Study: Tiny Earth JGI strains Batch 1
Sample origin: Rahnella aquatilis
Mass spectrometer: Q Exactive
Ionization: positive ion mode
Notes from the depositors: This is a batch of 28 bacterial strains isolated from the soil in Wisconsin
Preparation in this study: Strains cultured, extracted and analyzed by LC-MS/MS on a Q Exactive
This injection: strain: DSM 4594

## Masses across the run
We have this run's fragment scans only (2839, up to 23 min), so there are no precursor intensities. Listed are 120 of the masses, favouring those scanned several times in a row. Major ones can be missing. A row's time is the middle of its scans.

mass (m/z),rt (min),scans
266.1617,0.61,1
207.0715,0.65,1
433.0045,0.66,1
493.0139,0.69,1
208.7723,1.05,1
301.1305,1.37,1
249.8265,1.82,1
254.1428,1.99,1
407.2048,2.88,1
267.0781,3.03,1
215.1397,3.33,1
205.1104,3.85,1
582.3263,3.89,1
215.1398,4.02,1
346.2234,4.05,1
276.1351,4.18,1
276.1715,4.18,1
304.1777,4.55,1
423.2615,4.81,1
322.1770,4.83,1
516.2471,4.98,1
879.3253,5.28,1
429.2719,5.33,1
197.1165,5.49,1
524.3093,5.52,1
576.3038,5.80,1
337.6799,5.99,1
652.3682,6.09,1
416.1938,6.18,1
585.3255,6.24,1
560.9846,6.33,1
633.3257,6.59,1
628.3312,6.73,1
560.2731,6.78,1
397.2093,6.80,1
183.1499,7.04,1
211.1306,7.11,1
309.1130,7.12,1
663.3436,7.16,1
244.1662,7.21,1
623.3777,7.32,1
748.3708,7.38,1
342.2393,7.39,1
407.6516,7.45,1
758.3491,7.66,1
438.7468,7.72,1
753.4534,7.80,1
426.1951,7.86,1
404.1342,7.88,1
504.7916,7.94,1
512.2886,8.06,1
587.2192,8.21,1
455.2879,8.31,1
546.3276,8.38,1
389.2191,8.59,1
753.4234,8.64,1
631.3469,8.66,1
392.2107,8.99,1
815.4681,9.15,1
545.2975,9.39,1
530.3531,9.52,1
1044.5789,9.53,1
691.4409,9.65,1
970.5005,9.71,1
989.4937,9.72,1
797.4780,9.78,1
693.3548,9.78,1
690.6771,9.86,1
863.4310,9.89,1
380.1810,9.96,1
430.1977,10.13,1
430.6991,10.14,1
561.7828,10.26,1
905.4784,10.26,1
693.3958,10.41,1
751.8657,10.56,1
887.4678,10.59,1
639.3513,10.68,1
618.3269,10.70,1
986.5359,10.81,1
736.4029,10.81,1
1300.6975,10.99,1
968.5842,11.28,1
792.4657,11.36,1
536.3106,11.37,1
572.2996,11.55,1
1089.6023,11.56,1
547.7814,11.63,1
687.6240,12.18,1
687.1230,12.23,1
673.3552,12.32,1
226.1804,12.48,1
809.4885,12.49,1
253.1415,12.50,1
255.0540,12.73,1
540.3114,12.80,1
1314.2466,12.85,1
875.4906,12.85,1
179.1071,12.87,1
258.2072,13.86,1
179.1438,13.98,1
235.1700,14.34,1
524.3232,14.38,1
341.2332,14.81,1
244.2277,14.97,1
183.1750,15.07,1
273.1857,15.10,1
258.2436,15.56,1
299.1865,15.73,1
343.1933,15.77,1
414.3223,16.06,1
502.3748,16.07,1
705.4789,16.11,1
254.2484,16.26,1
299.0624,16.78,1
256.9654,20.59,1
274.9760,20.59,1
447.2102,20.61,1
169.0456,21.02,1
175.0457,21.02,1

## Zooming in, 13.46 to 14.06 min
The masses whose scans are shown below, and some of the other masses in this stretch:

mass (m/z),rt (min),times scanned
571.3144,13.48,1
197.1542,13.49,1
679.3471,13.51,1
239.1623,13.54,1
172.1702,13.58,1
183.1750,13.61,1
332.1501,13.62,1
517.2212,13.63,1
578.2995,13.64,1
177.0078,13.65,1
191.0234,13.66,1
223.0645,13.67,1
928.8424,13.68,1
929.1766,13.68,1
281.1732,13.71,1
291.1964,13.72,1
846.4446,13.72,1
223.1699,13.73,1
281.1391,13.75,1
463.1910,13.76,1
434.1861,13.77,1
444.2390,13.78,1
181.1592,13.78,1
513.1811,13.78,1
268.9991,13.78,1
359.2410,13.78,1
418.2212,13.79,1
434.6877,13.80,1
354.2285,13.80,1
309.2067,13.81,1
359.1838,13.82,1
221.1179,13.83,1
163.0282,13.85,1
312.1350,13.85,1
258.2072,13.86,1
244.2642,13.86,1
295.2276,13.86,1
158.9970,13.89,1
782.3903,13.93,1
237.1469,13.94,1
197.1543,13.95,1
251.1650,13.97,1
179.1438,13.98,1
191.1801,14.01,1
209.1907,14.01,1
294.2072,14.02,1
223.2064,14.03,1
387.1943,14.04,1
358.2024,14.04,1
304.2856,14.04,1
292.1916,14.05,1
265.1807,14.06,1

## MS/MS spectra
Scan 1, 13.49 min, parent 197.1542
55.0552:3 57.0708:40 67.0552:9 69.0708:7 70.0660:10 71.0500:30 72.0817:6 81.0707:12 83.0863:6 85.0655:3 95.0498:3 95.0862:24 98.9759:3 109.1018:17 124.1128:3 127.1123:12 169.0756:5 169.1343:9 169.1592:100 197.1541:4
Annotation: [M+H-H2O]+ of C12H22O3; a weak lead is 5-oxododecanoic Acid, CCCCCCCC(=O)CCCC(=O)O or something close to it. Confidence 0.51.
Possible structures for C12H22O3 [M+H-H2O]+ (probability): 5-oxododecanoic Acid, CCCCCCCC(=O)CCCC(=O)O 0.43 | 4-keto lauric acid, CCCCCCCCC(=O)CCC(=O)O 0.03 | not listed 0.54

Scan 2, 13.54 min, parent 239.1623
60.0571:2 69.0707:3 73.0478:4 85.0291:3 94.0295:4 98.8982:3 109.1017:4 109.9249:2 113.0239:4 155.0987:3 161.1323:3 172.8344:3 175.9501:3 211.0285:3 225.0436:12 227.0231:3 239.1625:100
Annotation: Reads as siloxane background ion. A better scan would help confirm this. Confidence 0.93.

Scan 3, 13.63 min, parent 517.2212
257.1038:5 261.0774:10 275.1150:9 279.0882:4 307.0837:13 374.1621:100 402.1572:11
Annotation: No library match. Formula: undetermined.

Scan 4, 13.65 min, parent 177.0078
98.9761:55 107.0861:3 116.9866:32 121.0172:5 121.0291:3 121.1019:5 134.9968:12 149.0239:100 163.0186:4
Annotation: Reads as calcium adduct ion (CaC4H9O5+). Confidence 0.90.

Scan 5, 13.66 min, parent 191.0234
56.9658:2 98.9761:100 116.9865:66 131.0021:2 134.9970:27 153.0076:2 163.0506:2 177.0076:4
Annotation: Reads as calcium adduct ion (CaC5H11O5+). Confidence 0.88.

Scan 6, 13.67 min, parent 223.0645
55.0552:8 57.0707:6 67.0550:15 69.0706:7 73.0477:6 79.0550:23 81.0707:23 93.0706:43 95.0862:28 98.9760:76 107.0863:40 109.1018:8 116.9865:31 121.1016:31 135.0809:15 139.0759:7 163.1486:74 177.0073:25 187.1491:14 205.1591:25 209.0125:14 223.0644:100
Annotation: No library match. Formula: undetermined. By mass alone: 135.0809 C9H11O+, 107.0863 C8H11+, 95.0862 C7H11+, 93.0706 C7H9+, 69.0706 C5H9+.

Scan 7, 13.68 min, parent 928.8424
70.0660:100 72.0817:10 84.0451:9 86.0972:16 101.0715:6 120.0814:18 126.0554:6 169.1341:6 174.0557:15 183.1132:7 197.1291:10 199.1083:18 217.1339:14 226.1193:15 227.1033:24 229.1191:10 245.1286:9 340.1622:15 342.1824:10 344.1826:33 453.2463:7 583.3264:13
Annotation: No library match. Formula: undetermined. By mass alone: 169.1341 C9H17N2O+, 120.0814 C8H10N+, 101.0715 C4H9N2O+, 86.0972 C5H12N+, 84.0451 C4H6NO+. Possible markers: 120.0814 (phenylalanine immonium), 86.0972 (leucine or isoleucine immonium).

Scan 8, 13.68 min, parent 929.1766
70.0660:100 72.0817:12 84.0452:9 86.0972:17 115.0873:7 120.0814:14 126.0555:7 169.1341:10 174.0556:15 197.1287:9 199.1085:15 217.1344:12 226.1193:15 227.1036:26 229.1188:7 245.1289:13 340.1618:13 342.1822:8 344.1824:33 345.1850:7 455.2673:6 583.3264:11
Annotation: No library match. Formula: undetermined. By mass alone: 169.1341 C9H17N2O+, 120.0814 C8H10N+, 115.0873 C5H11N2O+, 86.0972 C5H12N+, 84.0452 C4H6NO+. Possible markers: 86.0972 (leucine or isoleucine immonium).

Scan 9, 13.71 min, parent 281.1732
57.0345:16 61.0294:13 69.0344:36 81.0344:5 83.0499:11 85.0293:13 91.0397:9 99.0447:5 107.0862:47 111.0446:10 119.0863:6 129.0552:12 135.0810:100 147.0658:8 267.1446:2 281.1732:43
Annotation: Ion formula probably C14H26NaO4+. This ion alone may not settle the call. Confidence 0.55.

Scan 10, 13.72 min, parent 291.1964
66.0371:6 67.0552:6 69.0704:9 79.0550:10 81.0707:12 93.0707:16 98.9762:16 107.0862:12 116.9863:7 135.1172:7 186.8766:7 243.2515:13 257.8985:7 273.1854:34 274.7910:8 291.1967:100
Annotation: Likely formula C18H26O3 ([M+H]+, ion C18H27O3+). Confidence 0.86.
Possible structures for C18H26O3 [M+H]+ (probability): oxabolone, CC12CCC3C4CCC(=O)C(O)=C4CCC3C1CCC2O 0.13 | CC1CC(C(=O)OCC2=CCC3CC2C3(C)C)CCC1=O 0.04 | not listed 0.83

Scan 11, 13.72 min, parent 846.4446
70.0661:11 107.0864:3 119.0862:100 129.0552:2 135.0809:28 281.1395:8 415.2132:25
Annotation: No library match. Formula: undetermined. By mass alone: 135.0809 C9H11O+, 119.0862 C9H11+.

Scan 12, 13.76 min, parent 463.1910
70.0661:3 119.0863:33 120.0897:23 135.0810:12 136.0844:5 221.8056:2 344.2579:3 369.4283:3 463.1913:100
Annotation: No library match. Ranked ion formulas (unconfirmed): C23H31N2O6S+, score 0.57. The first would be C23H30N2O6S as [M+H]+. By mass alone: 135.0810 C9H11O+, 119.0863 C9H11+.

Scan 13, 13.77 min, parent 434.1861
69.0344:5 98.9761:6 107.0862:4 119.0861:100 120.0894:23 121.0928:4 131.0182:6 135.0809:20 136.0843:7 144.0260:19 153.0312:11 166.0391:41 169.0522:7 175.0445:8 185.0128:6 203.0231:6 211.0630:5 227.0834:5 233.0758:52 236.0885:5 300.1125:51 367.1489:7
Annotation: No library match. Formula: undetermined. By mass alone: 135.0809 C9H11O+, 119.0861 C9H11+.

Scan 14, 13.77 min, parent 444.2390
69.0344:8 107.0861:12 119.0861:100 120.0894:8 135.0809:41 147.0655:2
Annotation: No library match. Ranked ion formulas (unconfirmed): C25H34NO6+, score 0.59. By mass alone: 135.0809 C9H11O+, 119.0861 C9H11+, 107.0861 C8H11+.

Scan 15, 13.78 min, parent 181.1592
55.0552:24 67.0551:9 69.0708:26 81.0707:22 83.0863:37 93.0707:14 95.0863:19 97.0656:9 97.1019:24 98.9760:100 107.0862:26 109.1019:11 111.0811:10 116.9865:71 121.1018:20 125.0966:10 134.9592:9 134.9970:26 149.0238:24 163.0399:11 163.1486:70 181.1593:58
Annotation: The ion is C12H21O+. Confidence 1.00.

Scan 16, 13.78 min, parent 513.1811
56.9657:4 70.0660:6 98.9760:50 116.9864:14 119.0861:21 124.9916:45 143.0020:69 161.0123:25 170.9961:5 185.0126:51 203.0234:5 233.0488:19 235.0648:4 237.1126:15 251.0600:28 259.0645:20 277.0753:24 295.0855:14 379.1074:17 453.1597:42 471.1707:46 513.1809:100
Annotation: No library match. Formula: undetermined. Losses from the precursor: C2H2O to 471.1707, C2H4O2 to 453.1597. By mass alone: 119.0861 C9H11+.

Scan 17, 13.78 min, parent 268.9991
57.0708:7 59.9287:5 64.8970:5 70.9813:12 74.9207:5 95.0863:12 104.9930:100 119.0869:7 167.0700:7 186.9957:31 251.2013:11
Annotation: Reads as salt cluster ion (C6H9O6Na4+). Confidence 0.97.

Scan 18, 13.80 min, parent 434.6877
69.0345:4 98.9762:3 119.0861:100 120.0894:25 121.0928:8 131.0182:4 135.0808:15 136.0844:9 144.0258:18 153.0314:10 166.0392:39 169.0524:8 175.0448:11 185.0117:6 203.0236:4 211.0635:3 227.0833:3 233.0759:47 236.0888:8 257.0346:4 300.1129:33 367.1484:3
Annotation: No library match. Formula: undetermined. By mass alone: 135.0808 C9H11O+, 119.0861 C9H11+.

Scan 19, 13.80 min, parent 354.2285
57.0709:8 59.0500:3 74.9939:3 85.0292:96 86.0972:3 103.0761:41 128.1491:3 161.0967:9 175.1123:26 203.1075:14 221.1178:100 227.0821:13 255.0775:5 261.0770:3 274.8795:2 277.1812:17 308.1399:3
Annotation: Ion formula probably C19H32NO5+. Confidence 0.80.

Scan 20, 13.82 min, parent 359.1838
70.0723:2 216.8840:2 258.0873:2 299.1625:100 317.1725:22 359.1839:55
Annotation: Likely formula C19H28O5 ([M+Na]+, ion C19H28NaO5+). A better scan would help confirm this. Confidence 0.79.

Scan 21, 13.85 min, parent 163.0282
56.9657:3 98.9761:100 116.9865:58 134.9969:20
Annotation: Reads as inorganic or metal-containing ion. Confidence 0.80.

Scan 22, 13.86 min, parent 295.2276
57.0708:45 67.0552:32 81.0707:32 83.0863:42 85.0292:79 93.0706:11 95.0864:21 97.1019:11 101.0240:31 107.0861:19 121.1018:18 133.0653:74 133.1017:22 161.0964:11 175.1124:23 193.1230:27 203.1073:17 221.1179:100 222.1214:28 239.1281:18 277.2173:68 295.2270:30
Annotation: The ion is C18H31O3+. Confidence 1.00.

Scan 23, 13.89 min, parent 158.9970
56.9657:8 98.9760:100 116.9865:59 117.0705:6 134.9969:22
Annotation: Reads as inorganic or metal-containing ion. Confidence 0.80.

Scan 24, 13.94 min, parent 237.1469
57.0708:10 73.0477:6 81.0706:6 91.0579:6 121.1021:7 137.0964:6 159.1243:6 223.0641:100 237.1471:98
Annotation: Reads as siloxane background ion. Confidence 0.95.

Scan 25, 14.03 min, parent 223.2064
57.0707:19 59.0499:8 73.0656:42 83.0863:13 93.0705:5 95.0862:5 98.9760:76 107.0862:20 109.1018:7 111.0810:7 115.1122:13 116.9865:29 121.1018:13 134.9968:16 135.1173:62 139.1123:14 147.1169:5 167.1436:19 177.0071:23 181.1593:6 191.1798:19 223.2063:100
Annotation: The ion is C15H27O+. Confidence 1.00.

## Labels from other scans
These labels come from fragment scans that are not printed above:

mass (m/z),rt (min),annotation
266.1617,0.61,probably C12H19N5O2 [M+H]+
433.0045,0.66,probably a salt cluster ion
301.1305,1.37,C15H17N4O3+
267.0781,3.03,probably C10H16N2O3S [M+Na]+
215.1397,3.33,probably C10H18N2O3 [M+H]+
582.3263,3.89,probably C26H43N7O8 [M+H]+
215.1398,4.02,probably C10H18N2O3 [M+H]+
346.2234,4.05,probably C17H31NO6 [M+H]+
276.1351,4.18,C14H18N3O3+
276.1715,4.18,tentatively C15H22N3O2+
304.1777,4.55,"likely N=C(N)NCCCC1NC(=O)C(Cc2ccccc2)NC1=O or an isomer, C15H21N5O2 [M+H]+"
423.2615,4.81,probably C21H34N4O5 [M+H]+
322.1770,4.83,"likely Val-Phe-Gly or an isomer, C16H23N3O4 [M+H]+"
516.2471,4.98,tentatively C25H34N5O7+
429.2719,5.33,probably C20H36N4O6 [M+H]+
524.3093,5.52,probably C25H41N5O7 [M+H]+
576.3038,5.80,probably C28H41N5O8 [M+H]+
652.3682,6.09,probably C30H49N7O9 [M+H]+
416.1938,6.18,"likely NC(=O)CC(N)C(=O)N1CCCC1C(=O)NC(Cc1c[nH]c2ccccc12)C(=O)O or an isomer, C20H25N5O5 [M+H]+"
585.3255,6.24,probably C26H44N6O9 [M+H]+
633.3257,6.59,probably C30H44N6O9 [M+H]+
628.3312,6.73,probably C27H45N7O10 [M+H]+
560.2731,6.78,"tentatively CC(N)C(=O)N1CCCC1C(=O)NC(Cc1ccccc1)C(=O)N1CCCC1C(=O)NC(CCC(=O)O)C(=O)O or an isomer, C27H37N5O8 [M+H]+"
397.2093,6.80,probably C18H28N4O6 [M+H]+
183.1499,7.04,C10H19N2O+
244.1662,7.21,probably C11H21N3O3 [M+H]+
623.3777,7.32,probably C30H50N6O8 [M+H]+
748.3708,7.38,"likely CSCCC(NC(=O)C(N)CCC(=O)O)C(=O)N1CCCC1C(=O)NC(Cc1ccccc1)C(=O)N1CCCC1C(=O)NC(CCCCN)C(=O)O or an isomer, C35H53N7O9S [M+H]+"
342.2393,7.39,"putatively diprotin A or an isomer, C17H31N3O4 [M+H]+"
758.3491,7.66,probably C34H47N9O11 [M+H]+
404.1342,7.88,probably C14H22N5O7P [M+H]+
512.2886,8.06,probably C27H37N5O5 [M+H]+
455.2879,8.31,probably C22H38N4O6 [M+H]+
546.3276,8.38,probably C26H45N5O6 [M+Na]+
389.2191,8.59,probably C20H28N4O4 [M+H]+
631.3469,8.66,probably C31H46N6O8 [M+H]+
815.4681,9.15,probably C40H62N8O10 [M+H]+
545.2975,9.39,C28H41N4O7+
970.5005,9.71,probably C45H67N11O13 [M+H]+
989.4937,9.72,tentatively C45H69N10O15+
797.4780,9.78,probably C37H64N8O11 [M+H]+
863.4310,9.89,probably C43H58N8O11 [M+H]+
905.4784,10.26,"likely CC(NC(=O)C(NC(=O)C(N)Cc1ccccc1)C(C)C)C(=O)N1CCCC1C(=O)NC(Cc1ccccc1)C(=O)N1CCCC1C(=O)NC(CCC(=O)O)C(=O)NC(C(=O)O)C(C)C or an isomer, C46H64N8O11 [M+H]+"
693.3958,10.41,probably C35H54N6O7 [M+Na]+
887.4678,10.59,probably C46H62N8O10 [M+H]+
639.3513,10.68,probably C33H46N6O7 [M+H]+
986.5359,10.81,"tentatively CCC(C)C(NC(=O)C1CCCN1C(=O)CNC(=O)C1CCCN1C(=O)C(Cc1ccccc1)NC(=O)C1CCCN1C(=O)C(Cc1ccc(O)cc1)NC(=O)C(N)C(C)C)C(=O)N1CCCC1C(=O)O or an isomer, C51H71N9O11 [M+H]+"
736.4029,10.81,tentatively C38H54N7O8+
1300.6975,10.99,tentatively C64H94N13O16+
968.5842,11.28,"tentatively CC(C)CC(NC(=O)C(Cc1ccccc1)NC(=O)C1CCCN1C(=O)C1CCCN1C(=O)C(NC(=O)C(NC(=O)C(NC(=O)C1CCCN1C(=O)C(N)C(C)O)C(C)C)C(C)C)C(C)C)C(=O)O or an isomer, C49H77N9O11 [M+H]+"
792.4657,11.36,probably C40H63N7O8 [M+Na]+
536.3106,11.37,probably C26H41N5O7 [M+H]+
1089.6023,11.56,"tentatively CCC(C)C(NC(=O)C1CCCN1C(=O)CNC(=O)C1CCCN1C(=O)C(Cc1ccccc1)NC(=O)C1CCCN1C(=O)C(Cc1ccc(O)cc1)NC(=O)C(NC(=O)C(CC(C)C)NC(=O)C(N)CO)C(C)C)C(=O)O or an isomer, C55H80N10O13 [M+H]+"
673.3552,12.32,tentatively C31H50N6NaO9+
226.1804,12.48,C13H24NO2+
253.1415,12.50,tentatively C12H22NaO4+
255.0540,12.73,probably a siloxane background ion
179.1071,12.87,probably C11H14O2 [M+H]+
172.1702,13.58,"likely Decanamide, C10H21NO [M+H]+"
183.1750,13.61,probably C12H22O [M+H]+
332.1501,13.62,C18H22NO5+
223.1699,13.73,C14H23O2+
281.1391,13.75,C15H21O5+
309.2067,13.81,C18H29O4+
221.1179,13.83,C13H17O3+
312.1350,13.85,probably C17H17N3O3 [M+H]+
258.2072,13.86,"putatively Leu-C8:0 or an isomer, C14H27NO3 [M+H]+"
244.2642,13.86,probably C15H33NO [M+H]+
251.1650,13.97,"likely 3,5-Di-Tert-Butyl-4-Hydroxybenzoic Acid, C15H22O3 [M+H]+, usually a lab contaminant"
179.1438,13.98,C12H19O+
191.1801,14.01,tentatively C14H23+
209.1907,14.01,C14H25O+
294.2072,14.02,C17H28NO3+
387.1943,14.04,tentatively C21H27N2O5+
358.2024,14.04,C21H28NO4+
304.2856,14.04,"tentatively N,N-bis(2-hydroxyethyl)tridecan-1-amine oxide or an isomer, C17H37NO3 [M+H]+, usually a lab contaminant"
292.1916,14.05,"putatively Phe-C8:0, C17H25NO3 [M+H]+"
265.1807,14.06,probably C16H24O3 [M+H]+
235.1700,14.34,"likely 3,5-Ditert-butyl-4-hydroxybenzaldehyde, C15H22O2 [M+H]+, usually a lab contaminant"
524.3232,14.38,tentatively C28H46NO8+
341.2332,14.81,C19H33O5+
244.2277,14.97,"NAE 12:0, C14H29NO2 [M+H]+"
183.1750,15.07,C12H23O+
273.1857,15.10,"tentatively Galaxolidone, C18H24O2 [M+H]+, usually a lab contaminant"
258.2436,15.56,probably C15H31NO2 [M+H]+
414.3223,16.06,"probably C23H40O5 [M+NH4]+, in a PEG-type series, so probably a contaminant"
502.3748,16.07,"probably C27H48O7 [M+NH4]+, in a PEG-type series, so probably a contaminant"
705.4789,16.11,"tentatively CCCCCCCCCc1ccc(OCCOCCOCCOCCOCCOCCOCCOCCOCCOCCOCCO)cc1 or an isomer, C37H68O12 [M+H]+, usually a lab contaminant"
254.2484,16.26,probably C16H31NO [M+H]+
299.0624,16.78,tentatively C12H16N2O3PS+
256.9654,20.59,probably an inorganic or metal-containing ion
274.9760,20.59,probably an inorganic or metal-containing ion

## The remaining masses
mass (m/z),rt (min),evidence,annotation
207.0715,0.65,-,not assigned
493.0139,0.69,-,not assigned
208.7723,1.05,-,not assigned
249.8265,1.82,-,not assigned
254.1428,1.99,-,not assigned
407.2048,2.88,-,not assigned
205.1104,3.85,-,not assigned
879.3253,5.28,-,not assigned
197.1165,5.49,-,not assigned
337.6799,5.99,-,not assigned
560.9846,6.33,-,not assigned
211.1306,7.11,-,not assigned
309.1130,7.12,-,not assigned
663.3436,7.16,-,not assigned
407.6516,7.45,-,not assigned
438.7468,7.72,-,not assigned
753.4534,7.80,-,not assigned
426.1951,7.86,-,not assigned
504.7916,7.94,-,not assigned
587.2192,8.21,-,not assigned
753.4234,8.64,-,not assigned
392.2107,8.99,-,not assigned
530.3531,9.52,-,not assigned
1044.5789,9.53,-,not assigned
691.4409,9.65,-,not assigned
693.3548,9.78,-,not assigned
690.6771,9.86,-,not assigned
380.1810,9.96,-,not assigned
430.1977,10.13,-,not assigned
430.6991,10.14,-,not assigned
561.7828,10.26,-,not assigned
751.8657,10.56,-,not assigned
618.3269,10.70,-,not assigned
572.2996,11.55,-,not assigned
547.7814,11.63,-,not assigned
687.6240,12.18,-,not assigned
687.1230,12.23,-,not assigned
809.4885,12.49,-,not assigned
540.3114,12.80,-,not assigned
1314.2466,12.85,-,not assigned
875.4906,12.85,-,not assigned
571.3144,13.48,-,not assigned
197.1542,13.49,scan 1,"tentatively 5-oxododecanoic Acid or an isomer, C12H22O3 [M+H-H2O]+"
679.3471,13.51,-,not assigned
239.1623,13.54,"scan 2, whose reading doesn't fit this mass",not assigned
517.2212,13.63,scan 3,not assigned
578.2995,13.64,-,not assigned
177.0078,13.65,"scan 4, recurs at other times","probably a calcium adduct ion (perhaps background, or a peak's tail)"
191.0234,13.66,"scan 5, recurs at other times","probably a calcium adduct ion (perhaps background, or a peak's tail)"
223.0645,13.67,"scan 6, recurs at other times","not assigned (perhaps background, or a peak's tail)"
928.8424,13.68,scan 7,not assigned
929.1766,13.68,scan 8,not assigned
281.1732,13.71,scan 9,tentatively C14H26NaO4+
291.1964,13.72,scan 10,probably C18H26O3 [M+H]+
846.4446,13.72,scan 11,not assigned
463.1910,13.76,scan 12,not assigned
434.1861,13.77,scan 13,not assigned
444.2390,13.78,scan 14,not assigned
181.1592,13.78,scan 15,C12H21O+
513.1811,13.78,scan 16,not assigned
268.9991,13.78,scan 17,probably a salt cluster ion
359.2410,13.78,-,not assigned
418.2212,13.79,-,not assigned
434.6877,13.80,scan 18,not assigned
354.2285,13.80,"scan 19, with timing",probably [M+NH4]+ of the molecule that gives 359.1838 (C19H28O5)
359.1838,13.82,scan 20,probably C19H28O5 [M+Na]+
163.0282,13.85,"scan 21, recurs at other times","probably an inorganic or metal-containing ion (perhaps background, or a peak's tail)"
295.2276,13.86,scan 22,C18H31O3+
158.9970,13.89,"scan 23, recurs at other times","probably an inorganic or metal-containing ion (perhaps background, or a peak's tail)"
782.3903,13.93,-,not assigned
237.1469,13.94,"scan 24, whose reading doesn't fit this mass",not assigned
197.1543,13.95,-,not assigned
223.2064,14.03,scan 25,C15H27O+
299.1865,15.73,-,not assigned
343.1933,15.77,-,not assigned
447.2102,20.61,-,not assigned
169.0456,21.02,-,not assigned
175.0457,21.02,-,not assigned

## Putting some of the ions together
- At 13.82 min, 2 masses probably come from one molecule, C19H28O5: 359.1838 [M+Na]+ and 354.2285 [M+NH4]+.